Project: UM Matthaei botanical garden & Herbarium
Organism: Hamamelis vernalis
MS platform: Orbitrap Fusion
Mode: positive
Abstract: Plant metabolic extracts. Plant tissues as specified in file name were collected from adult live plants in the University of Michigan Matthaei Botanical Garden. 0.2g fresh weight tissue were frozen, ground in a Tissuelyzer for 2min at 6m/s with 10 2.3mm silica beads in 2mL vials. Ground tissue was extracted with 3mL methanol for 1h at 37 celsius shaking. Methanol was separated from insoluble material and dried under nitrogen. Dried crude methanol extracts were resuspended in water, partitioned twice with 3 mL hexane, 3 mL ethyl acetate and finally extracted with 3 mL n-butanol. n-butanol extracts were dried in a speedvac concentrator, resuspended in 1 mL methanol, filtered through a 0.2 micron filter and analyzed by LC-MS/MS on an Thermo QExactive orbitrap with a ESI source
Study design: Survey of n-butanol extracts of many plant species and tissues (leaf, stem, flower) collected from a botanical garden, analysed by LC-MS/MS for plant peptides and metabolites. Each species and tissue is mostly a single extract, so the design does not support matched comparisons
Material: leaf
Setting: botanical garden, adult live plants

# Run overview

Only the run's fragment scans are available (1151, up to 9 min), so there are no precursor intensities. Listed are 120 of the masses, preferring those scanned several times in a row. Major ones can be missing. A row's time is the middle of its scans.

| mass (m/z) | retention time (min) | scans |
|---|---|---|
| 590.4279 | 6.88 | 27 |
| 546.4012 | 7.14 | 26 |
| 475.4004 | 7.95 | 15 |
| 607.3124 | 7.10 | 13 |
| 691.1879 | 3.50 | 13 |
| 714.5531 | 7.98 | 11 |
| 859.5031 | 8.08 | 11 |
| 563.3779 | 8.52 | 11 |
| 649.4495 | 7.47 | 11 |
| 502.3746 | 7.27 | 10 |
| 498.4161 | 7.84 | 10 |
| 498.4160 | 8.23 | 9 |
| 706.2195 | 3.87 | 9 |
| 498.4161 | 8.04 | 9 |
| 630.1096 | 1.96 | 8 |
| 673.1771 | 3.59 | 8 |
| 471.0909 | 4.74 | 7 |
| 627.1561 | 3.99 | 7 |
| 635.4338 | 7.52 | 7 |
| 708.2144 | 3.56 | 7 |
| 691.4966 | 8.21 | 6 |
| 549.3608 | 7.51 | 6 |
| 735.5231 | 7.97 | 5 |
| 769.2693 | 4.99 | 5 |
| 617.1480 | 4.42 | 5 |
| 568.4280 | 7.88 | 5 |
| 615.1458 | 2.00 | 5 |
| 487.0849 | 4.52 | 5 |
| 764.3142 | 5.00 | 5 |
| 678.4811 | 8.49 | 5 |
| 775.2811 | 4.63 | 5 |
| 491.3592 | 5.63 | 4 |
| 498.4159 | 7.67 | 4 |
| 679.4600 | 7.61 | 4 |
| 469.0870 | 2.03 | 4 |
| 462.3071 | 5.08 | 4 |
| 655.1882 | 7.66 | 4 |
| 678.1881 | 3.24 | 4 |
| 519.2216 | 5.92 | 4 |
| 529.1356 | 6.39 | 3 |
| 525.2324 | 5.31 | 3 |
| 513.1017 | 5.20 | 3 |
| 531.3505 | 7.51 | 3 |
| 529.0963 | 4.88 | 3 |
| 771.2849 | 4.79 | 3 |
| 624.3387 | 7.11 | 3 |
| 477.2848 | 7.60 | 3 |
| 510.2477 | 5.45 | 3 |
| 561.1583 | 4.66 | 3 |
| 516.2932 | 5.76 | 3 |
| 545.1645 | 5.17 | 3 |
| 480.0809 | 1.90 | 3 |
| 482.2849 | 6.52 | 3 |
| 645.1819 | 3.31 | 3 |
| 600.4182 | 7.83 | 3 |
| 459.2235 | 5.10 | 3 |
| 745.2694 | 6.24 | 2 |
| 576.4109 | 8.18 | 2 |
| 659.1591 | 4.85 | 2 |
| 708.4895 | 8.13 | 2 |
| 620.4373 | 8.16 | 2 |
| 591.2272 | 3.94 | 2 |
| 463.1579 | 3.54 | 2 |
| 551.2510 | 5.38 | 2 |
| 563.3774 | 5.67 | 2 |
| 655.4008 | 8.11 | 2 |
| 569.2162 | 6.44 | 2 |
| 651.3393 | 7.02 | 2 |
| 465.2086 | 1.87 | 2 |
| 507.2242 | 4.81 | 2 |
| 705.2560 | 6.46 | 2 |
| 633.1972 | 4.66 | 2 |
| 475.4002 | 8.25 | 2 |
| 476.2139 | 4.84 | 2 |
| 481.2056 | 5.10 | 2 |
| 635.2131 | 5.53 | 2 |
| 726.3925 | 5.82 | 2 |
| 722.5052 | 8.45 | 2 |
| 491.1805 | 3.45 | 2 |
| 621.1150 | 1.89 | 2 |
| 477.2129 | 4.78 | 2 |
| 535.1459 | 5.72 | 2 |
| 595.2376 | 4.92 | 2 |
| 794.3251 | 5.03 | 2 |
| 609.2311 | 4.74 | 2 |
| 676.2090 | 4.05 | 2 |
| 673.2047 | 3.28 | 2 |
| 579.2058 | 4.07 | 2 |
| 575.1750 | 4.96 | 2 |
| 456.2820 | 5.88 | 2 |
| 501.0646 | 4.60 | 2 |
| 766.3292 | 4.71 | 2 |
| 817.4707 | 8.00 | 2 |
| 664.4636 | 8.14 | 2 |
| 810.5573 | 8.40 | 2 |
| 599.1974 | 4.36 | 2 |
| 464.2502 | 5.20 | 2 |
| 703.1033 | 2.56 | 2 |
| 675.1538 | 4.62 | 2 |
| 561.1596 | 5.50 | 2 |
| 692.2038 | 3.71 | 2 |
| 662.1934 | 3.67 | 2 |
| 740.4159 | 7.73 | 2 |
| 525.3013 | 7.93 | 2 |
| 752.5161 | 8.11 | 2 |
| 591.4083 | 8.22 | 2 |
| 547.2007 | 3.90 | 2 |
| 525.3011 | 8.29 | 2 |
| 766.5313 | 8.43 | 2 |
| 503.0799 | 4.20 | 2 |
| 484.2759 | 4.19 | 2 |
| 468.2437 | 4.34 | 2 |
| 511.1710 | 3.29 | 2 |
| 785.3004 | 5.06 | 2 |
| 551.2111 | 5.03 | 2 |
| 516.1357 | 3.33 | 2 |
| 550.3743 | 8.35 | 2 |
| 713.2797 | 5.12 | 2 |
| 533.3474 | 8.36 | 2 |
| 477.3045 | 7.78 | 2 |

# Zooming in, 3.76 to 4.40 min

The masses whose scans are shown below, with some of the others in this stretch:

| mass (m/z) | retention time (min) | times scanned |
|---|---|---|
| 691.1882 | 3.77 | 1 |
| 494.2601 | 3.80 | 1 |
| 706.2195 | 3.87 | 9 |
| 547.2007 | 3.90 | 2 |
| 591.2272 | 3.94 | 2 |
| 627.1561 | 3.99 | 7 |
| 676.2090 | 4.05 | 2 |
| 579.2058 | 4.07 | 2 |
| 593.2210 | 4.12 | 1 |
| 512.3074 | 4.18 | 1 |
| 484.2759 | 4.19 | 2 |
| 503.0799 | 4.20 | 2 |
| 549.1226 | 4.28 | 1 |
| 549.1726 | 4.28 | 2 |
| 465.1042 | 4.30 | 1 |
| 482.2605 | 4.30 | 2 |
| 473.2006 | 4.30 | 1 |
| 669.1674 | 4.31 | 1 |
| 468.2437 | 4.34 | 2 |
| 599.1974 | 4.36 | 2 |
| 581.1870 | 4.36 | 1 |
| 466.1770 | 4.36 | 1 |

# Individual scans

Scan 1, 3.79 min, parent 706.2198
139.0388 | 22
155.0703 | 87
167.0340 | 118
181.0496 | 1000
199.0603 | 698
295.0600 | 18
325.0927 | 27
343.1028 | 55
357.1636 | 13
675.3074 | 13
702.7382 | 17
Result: Likely formula C29H36O19 ([M+NH4]+, ion C29H40NO19+). (p = 0.97).
Peak formulas, by exact mass: 155.0703: C8H11O3+; 167.0340: C8H7O4+; 181.0496: C9H9O4+; 199.0603: C9H11O5+; 343.1028: C15H19O9+

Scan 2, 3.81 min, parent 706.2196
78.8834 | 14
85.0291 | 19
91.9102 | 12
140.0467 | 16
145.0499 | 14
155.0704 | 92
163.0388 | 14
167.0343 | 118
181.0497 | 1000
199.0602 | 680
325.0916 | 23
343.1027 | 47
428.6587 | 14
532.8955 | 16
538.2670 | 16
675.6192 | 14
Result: Likely formula C29H36O19 ([M+NH4]+, ion C29H40NO19+). (p = 0.97).
Peak formulas, by exact mass: 155.0704: C8H11O3+; 167.0343: C8H7O4+; 181.0497: C9H9O4+; 199.0602: C9H11O5+; 343.1027: C15H19O9+

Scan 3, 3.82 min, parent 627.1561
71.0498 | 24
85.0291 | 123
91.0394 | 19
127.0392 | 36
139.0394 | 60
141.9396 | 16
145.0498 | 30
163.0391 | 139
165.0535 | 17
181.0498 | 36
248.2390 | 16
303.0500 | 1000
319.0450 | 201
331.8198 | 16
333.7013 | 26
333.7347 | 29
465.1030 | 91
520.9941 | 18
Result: Likely formula C27H30O17 ([M+H]+, ion C27H31O17+). (p = 0.93). Likely class: Flavonoids.
Peak formulas, by exact mass: 85.0291: C4H5O2+; 139.0394: C7H7O3+; 163.0391: C9H7O3+; 303.0500: C15H11O7+; 319.0450: C15H11O8+; 465.1030: C21H21O12+

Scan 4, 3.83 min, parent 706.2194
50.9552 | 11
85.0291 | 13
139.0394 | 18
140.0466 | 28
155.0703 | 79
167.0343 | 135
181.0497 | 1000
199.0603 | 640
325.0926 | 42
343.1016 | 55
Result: Likely formula C29H36O19 ([M+NH4]+, ion C29H40NO19+). (p = 0.97). Likely class: Tannins.
Peak formulas, by exact mass: 155.0703: C8H11O3+; 167.0343: C8H7O4+; 181.0497: C9H9O4+; 199.0603: C9H11O5+; 325.0926: C15H17O8+

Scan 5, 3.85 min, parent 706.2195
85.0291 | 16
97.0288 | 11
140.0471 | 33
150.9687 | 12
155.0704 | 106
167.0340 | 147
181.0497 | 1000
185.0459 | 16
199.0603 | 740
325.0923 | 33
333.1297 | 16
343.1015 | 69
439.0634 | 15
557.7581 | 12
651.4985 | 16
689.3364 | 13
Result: Likely formula C29H36O19 ([M+NH4]+, ion C29H40NO19+). (p = 0.97). Likely class: Tannins.
Peak formulas, by exact mass: 155.0704: C8H11O3+; 167.0340: C8H7O4+; 181.0497: C9H9O4+; 199.0603: C9H11O5+

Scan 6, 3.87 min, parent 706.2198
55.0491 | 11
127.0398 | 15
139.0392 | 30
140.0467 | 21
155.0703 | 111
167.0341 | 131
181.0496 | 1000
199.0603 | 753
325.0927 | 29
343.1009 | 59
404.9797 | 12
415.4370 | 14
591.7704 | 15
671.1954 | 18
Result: Likely formula C29H36O19 ([M+NH4]+, ion C29H40NO19+). (p = 0.97).
Peak formulas, by exact mass: 155.0703: C8H11O3+; 167.0341: C8H7O4+; 181.0496: C9H9O4+; 199.0603: C9H11O5+

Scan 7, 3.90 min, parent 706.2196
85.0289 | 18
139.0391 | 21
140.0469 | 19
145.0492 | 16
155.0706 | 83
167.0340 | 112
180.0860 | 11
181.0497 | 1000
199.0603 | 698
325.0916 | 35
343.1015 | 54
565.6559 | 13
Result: Likely formula C29H36O19 ([M+NH4]+, ion C29H40NO19+). (p = 0.97).
Peak formulas, by exact mass: 155.0706: C8H11O3+; 167.0340: C8H7O4+; 181.0497: C9H9O4+; 199.0603: C9H11O5+

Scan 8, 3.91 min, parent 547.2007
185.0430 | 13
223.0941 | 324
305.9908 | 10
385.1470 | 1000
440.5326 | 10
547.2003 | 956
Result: Likely formula C22H36O14 ([M+Na]+, ion C22H36NaO14+). (p = 0.96).
Peak formulas, by exact mass: 223.0941: C10H16NaO4+; 385.1470: C16H26NaO9+; 547.2003: C22H36NaO14+ (precursor)

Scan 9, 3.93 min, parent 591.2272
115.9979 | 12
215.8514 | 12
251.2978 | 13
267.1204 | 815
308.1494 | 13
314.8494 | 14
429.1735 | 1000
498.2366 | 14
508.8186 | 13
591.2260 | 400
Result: Ion formula probably C24H40NaO15+. (p = 0.78).
Peak formulas, by exact mass: 267.1204: C12H20NaO5+; 429.1735: C18H30NaO10+; 591.2260: C24H40NaO15+ (precursor)

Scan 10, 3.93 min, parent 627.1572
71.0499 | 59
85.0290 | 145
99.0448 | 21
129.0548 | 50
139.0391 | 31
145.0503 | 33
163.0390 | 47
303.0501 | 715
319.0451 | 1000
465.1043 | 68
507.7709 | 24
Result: Likely formula C27H30O17 ([M+H]+, ion C27H31O17+). (p = 0.98).
Peak formulas, by exact mass: 71.0499: C4H7O+; 85.0290: C4H5O2+; 129.0548: C6H9O3+; 163.0390: C9H7O3+; 303.0501: C15H11O7+; 319.0451: C15H11O8+; 465.1043: C21H21O12+

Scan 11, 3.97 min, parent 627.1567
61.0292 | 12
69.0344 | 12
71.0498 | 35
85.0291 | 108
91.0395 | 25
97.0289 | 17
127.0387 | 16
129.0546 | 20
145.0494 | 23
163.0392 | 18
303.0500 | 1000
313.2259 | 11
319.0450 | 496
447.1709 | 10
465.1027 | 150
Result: Likely formula C27H30O17 ([M+H]+, ion C27H31O17+). (p = 0.98).
Peak formulas, by exact mass: 85.0291: C4H5O2+; 303.0500: C15H11O7+; 319.0450: C15H11O8+; 465.1027: C21H21O12+

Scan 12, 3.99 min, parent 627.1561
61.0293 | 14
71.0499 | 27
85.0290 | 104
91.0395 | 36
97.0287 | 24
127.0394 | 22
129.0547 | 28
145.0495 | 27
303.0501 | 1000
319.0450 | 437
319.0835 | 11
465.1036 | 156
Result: Likely formula C27H30O17 ([M+H]+, ion C27H31O17+). (p = 0.98).
Peak formulas, by exact mass: 85.0290: C4H5O2+; 303.0501: C15H11O7+; 319.0450: C15H11O8+; 465.1036: C21H21O12+

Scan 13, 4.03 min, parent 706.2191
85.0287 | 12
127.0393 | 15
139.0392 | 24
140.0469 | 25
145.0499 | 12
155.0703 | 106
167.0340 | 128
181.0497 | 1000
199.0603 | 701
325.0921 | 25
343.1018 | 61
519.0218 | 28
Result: Likely formula C29H36O19 ([M+NH4]+, ion C29H40NO19+). (p = 0.97). Likely class: Tannins.
Peak formulas, by exact mass: 155.0703: C8H11O3+; 167.0340: C8H7O4+; 181.0497: C9H9O4+; 199.0603: C9H11O5+; 343.1018: C15H19O9+

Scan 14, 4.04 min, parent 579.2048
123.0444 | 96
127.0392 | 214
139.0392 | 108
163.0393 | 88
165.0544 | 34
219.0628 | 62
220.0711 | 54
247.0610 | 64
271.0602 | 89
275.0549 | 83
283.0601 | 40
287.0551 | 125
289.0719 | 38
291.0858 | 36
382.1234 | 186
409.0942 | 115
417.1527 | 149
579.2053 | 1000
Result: Likely formula C26H36O13 ([M+Na]+, ion C26H36NaO13+). (p = 0.99).
Peak formulas, by exact mass: 123.0444: C7H7O2+; 127.0392: C6H7O3+; 139.0392: C7H7O3+; 163.0393: C9H7O3+; 165.0544: C9H9O3+; 219.0628: C10H12NaO4+; 220.0711: C10H13NaO4+•; 247.0610: C13H11O5+; 271.0602: C15H11O5+; 275.0549: C14H11O6+; 283.0601: C16H11O5+; 287.0551: C15H11O6+; 289.0719: C15H13O6+; 291.0858: C13H16NaO6+; 382.1234: C16H23NaO9+•; 417.1527: C20H26NaO8+; 579.2053: C26H36NaO13+ (precursor)

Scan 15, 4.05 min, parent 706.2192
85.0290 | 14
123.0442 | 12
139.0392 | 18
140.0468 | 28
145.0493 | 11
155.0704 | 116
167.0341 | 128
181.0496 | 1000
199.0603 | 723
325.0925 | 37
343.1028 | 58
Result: Likely formula C29H36O19 ([M+NH4]+, ion C29H40NO19+). (p = 0.97).
Peak formulas, by exact mass: 155.0704: C8H11O3+; 167.0341: C8H7O4+; 181.0496: C9H9O4+; 199.0603: C9H11O5+; 343.1028: C15H19O9+

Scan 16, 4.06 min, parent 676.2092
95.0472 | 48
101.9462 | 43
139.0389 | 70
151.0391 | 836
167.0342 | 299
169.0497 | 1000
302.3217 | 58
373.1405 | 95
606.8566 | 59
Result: Likely formula C28H34O18 ([M+NH4]+, ion C28H38NO18+). (p = 0.95).
Peak formulas, by exact mass: 139.0389: C7H7O3+; 151.0391: C8H7O3+; 167.0342: C8H7O4+; 169.0497: C8H9O4+

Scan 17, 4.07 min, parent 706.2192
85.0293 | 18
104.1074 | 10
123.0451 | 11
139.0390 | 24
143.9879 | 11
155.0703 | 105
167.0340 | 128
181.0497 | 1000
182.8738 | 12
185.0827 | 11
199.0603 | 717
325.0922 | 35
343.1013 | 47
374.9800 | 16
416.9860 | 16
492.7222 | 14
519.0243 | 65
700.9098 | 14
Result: Likely formula C29H36O19 ([M+NH4]+, ion C29H40NO19+). (p = 0.97).
Peak formulas, by exact mass: 155.0703: C8H11O3+; 167.0340: C8H7O4+; 181.0497: C9H9O4+; 199.0603: C9H11O5+

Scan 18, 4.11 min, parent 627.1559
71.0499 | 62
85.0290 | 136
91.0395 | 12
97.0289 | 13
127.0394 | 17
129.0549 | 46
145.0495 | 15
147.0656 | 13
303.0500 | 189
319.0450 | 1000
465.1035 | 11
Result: Ion formula C27H31O17+; adduct and structure open. (p = 1.00).
Peak formulas, by exact mass: 71.0499: C4H7O+; 85.0290: C4H5O2+; 129.0549: C6H9O3+; 303.0500: C15H11O7+; 319.0450: C15H11O8+

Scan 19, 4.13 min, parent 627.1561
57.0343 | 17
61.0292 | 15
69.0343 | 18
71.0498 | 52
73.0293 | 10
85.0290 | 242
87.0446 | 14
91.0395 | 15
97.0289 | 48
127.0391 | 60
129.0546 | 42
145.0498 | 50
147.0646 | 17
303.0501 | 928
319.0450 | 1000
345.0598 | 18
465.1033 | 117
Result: Likely formula C27H30O17 ([M+H]+, ion C27H31O17+). (p = 0.98). Likely class: Flavonoids.
Peak formulas, by exact mass: 71.0498: C4H7O+; 85.0290: C4H5O2+; 97.0289: C5H5O2+; 127.0391: C6H7O3+; 129.0546: C6H9O3+; 145.0498: C6H9O4+; 303.0501: C15H11O7+; 319.0450: C15H11O8+; 465.1033: C21H21O12+

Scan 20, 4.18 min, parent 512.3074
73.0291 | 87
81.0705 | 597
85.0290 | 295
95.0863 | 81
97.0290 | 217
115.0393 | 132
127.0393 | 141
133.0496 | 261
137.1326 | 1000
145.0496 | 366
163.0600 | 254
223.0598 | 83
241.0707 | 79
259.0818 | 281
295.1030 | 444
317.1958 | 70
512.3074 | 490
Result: Likely formula C23H42O11 ([M+NH4]+, ion C23H46NO11+). (p = 0.98).
Peak formulas, by exact mass: 73.0291: C3H5O2+; 81.0705: C6H9+; 85.0290: C4H5O2+; 95.0863: C7H11+; 97.0290: C5H5O2+; 115.0393: C5H7O3+; 127.0393: C6H7O3+; 133.0496: C5H9O4+; 137.1326: C10H17+; 145.0496: C6H9O4+; 163.0600: C6H11O5+; 223.0598: C11H11O5+; 241.0707: C11H13O6+; 259.0818: C11H15O7+; 295.1030: C11H19O9+; 317.1958: C16H29O6+; 512.3074: C23H46NO11+ (precursor)

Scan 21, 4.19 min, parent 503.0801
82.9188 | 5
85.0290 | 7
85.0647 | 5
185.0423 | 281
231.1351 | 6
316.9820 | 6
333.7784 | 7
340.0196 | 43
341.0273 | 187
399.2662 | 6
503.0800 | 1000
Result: [M+Na]+ of C21H20O13; a weak lead is Myricetin-3-O-galactoside, O=c1c(OC2OC(CO)C(O)C(O)C2O)c(-c2cc(O)c(O)c(O)c2)oc2cc(O)cc(O)c12 or something close to it. (p = 0.65).
Peak formulas, by exact mass: 185.0423: C6H10NaO5+; 340.0196: C15H9NaO8+•; 341.0273: C15H10NaO8+; 503.0800: C21H20NaO13+ (precursor)

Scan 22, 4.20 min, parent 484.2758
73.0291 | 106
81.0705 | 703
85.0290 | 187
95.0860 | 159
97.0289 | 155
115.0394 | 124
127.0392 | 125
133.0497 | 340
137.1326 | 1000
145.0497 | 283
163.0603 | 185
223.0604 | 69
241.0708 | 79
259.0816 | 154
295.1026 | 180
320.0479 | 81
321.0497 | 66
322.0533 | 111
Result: Likely formula C21H38O11 ([M+NH4]+, ion C21H42NO11+). (p = 0.98).
Peak formulas, by exact mass: 73.0291: C3H5O2+; 81.0705: C6H9+; 85.0290: C4H5O2+; 95.0860: C7H11+; 97.0289: C5H5O2+; 115.0394: C5H7O3+; 127.0392: C6H7O3+; 133.0497: C5H9O4+; 137.1326: C10H17+; 145.0497: C6H9O4+; 163.0603: C6H11O5+; 223.0604: C11H11O5+; 241.0708: C11H13O6+; 259.0816: C11H15O7+; 295.1026: C11H19O9+

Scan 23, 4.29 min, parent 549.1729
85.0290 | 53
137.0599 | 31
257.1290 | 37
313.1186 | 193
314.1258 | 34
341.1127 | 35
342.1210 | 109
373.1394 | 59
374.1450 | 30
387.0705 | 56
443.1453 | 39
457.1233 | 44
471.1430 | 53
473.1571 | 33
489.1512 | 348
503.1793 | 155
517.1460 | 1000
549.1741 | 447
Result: Losses from the precursor: CH4O to 517.1460, C2H4O2 to 489.1512. Ranked ion formulas (unconfirmed): C25H29N2O12+ 0.54. If C25H29N2O12+: assigned product ions: 517.1460 C24H25N2O11+, 489.1512 C23H25N2O10+, 471.1430 C23H23N2O9+, 387.0705 C19H15O9+, 373.1394 C19H21N2O6+, 342.1210 C15H20NO8+, 313.1186 C17H17N2O4+, 85.0290 C4H5O2+. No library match.

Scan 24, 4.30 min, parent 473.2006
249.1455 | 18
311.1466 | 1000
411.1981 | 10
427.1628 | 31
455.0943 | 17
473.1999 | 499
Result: Likely formula C20H34O11 ([M+Na]+, ion C20H34NaO11+). (p = 0.97).
Peak formulas, by exact mass: 311.1466: C14H24NaO6+; 473.1999: C20H34NaO11+ (precursor)

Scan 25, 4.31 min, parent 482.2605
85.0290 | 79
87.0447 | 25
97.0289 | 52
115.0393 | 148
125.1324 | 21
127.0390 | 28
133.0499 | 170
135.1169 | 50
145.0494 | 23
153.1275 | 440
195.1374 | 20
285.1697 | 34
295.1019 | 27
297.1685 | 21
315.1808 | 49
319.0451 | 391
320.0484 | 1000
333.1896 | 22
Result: Likely formula C21H36O11 ([M+NH4]+, ion C21H40NO11+). Some main peaks are unassigned, so the spectrum may be mixed.

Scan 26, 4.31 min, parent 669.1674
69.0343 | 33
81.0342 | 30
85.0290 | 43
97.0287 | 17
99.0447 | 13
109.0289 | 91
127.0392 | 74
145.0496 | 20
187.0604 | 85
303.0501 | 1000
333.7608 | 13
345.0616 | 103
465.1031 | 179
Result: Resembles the [M+H]+ spectrum of Linocinamarin (O=c1c(OC2OC(CO)C(O)C(O)C2O)c(-c2ccc(O)cc2)oc2c(OC3OC(CO)C(O)C(O)C3O)c(O)cc(O)c12, m/z 627.1556); the precursor differs by +C2H2O. So [M+H]+ of C29H32O18. The scaffold is a hypothesis.
Peak formulas, by exact mass: 69.0343: C4H5O+; 81.0342: C5H5O+; 85.0290: C4H5O2+; 97.0287: C5H5O2+; 99.0447: C5H7O2+; 109.0289: C6H5O2+; 127.0392: C6H7O3+; 145.0496: C6H9O4+; 187.0604: C8H11O5+; 303.0501: C15H11O7+; 345.0616: C17H13O8+; 465.1031: C21H21O12+

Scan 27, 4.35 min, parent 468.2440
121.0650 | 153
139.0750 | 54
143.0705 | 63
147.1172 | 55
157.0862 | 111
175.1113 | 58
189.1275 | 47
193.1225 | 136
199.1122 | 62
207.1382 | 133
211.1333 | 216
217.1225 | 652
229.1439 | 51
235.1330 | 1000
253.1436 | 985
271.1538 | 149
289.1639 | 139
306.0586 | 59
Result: Appears at about the same time as scan 24, and the two masses fit one molecule, C20H34O11, as [M+Na]+ there and [M+NH4]+ here. That would make the ion C20H38NO11+.
Peak formulas, by exact mass: 121.0650: C8H9O+; 139.0750: C8H11O2+; 143.0705: C7H11O3+; 147.1172: C11H15+; 157.0862: C8H13O3+; 175.1113: C12H15O+; 189.1275: C13H17O+; 193.1225: C12H17O2+; 199.1122: C14H15O+; 207.1382: C13H19O2+; 211.1333: C12H19O3+; 217.1225: C14H17O2+; 229.1439: C12H21O4+; 235.1330: C14H19O3+; 253.1436: C14H21O4+; 271.1538: C14H23O5+

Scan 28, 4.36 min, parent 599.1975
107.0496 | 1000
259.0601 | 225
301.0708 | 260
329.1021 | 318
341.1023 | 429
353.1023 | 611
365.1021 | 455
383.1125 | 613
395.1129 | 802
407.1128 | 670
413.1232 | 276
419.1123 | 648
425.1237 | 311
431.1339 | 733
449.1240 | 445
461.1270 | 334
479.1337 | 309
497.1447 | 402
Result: [M+H]+ of C27H34O15; best candidate, uncertain: Phloretin + C-Hex, C-Hex, O=C(CCc1ccc(O)cc1)c1c(O)c(C2OC(CO)C(O)C(O)C2O)c(O)c(C2OC(CO)C(O)C(O)C2O)c1O. (p = 0.52).
Peak formulas, by exact mass: 107.0496: C7H7O+; 259.0601: C14H11O5+; 301.0708: C16H13O6+; 329.1021: C18H17O6+; 341.1023: C19H17O6+; 419.1123: C24H19O7+; 431.1339: C22H23O9+; 449.1240: C25H21O8+; 479.1337: C26H23O9+; 497.1447: C26H25O10+
Structure candidates for C27H34O15 [M+H]+, most likely first: Phloretin + C-Hex, C-Hex, O=C(CCc1ccc(O)cc1)c1c(O)c(C2OC(CO)C(O)C(O)C2O)c(O)c(C2OC(CO)C(O)C(O)C2O)c1O: 52%; O=C(CCc1cc(C2OC(CO)C(O)C(O)C2O)c(O)c(C2OC(CO)C(O)C(O)C2O)c1)c1c(O)cc(O)cc1O: 3%; none of these: 45%

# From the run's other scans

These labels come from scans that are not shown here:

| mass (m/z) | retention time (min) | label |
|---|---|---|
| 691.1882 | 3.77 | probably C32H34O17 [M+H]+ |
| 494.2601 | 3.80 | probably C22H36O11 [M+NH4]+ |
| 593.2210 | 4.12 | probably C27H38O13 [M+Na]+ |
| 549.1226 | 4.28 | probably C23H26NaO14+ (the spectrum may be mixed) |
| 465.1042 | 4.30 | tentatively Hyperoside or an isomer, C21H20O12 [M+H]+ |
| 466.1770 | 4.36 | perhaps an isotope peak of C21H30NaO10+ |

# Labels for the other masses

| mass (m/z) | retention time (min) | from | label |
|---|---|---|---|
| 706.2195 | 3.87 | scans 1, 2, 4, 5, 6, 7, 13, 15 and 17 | probably C29H36O19 [M+NH4]+ |
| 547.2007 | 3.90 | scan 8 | probably C22H36O14 [M+Na]+ |
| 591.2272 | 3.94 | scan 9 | tentatively C24H40NaO15+ |
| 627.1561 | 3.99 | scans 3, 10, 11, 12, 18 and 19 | probably C27H30O17 [M+H]+ |
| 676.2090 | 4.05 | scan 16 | probably C28H34O18 [M+NH4]+ |
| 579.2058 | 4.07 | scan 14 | probably C26H36O13 [M+Na]+ |
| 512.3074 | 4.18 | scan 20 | probably C23H42O11 [M+NH4]+ |
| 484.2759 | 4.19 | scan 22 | probably C21H38O11 [M+NH4]+ |
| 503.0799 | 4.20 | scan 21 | tentatively Myricetin-3-O-galactoside or an isomer, C21H20O13 [M+Na]+ |
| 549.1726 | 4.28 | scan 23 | not assigned |
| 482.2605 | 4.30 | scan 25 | probably C21H36O11 [M+NH4]+ (the spectrum may be mixed) |
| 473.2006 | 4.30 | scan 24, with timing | probably [M+Na]+ of the molecule that gives 468.2437 (C20H34O11) |
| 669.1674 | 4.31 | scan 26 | probably C29H32O18 [M+H]+ |
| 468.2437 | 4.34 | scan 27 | probably C20H34O11 [M+NH4]+ |
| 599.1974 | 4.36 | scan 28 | tentatively Phloretin + C-Hex, C-Hex, C27H34O15 [M+H]+ |
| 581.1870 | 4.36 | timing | probably [M+H-H2O]+ of the molecule that gives 599.1974 (tentatively Phloretin + C-Hex, C-Hex) |

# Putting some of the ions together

- At 4.34 min, 2 masses probably come from one molecule, C20H34O11: 468.2437 [M+NH4]+ and 473.2006 [M+Na]+.
- At 4.36 min, 2 masses probably come from one molecule, tentatively Phloretin + C-Hex, C-Hex (C27H34O15): 599.1974 [M+H]+ and 581.1870 [M+H-H2O]+.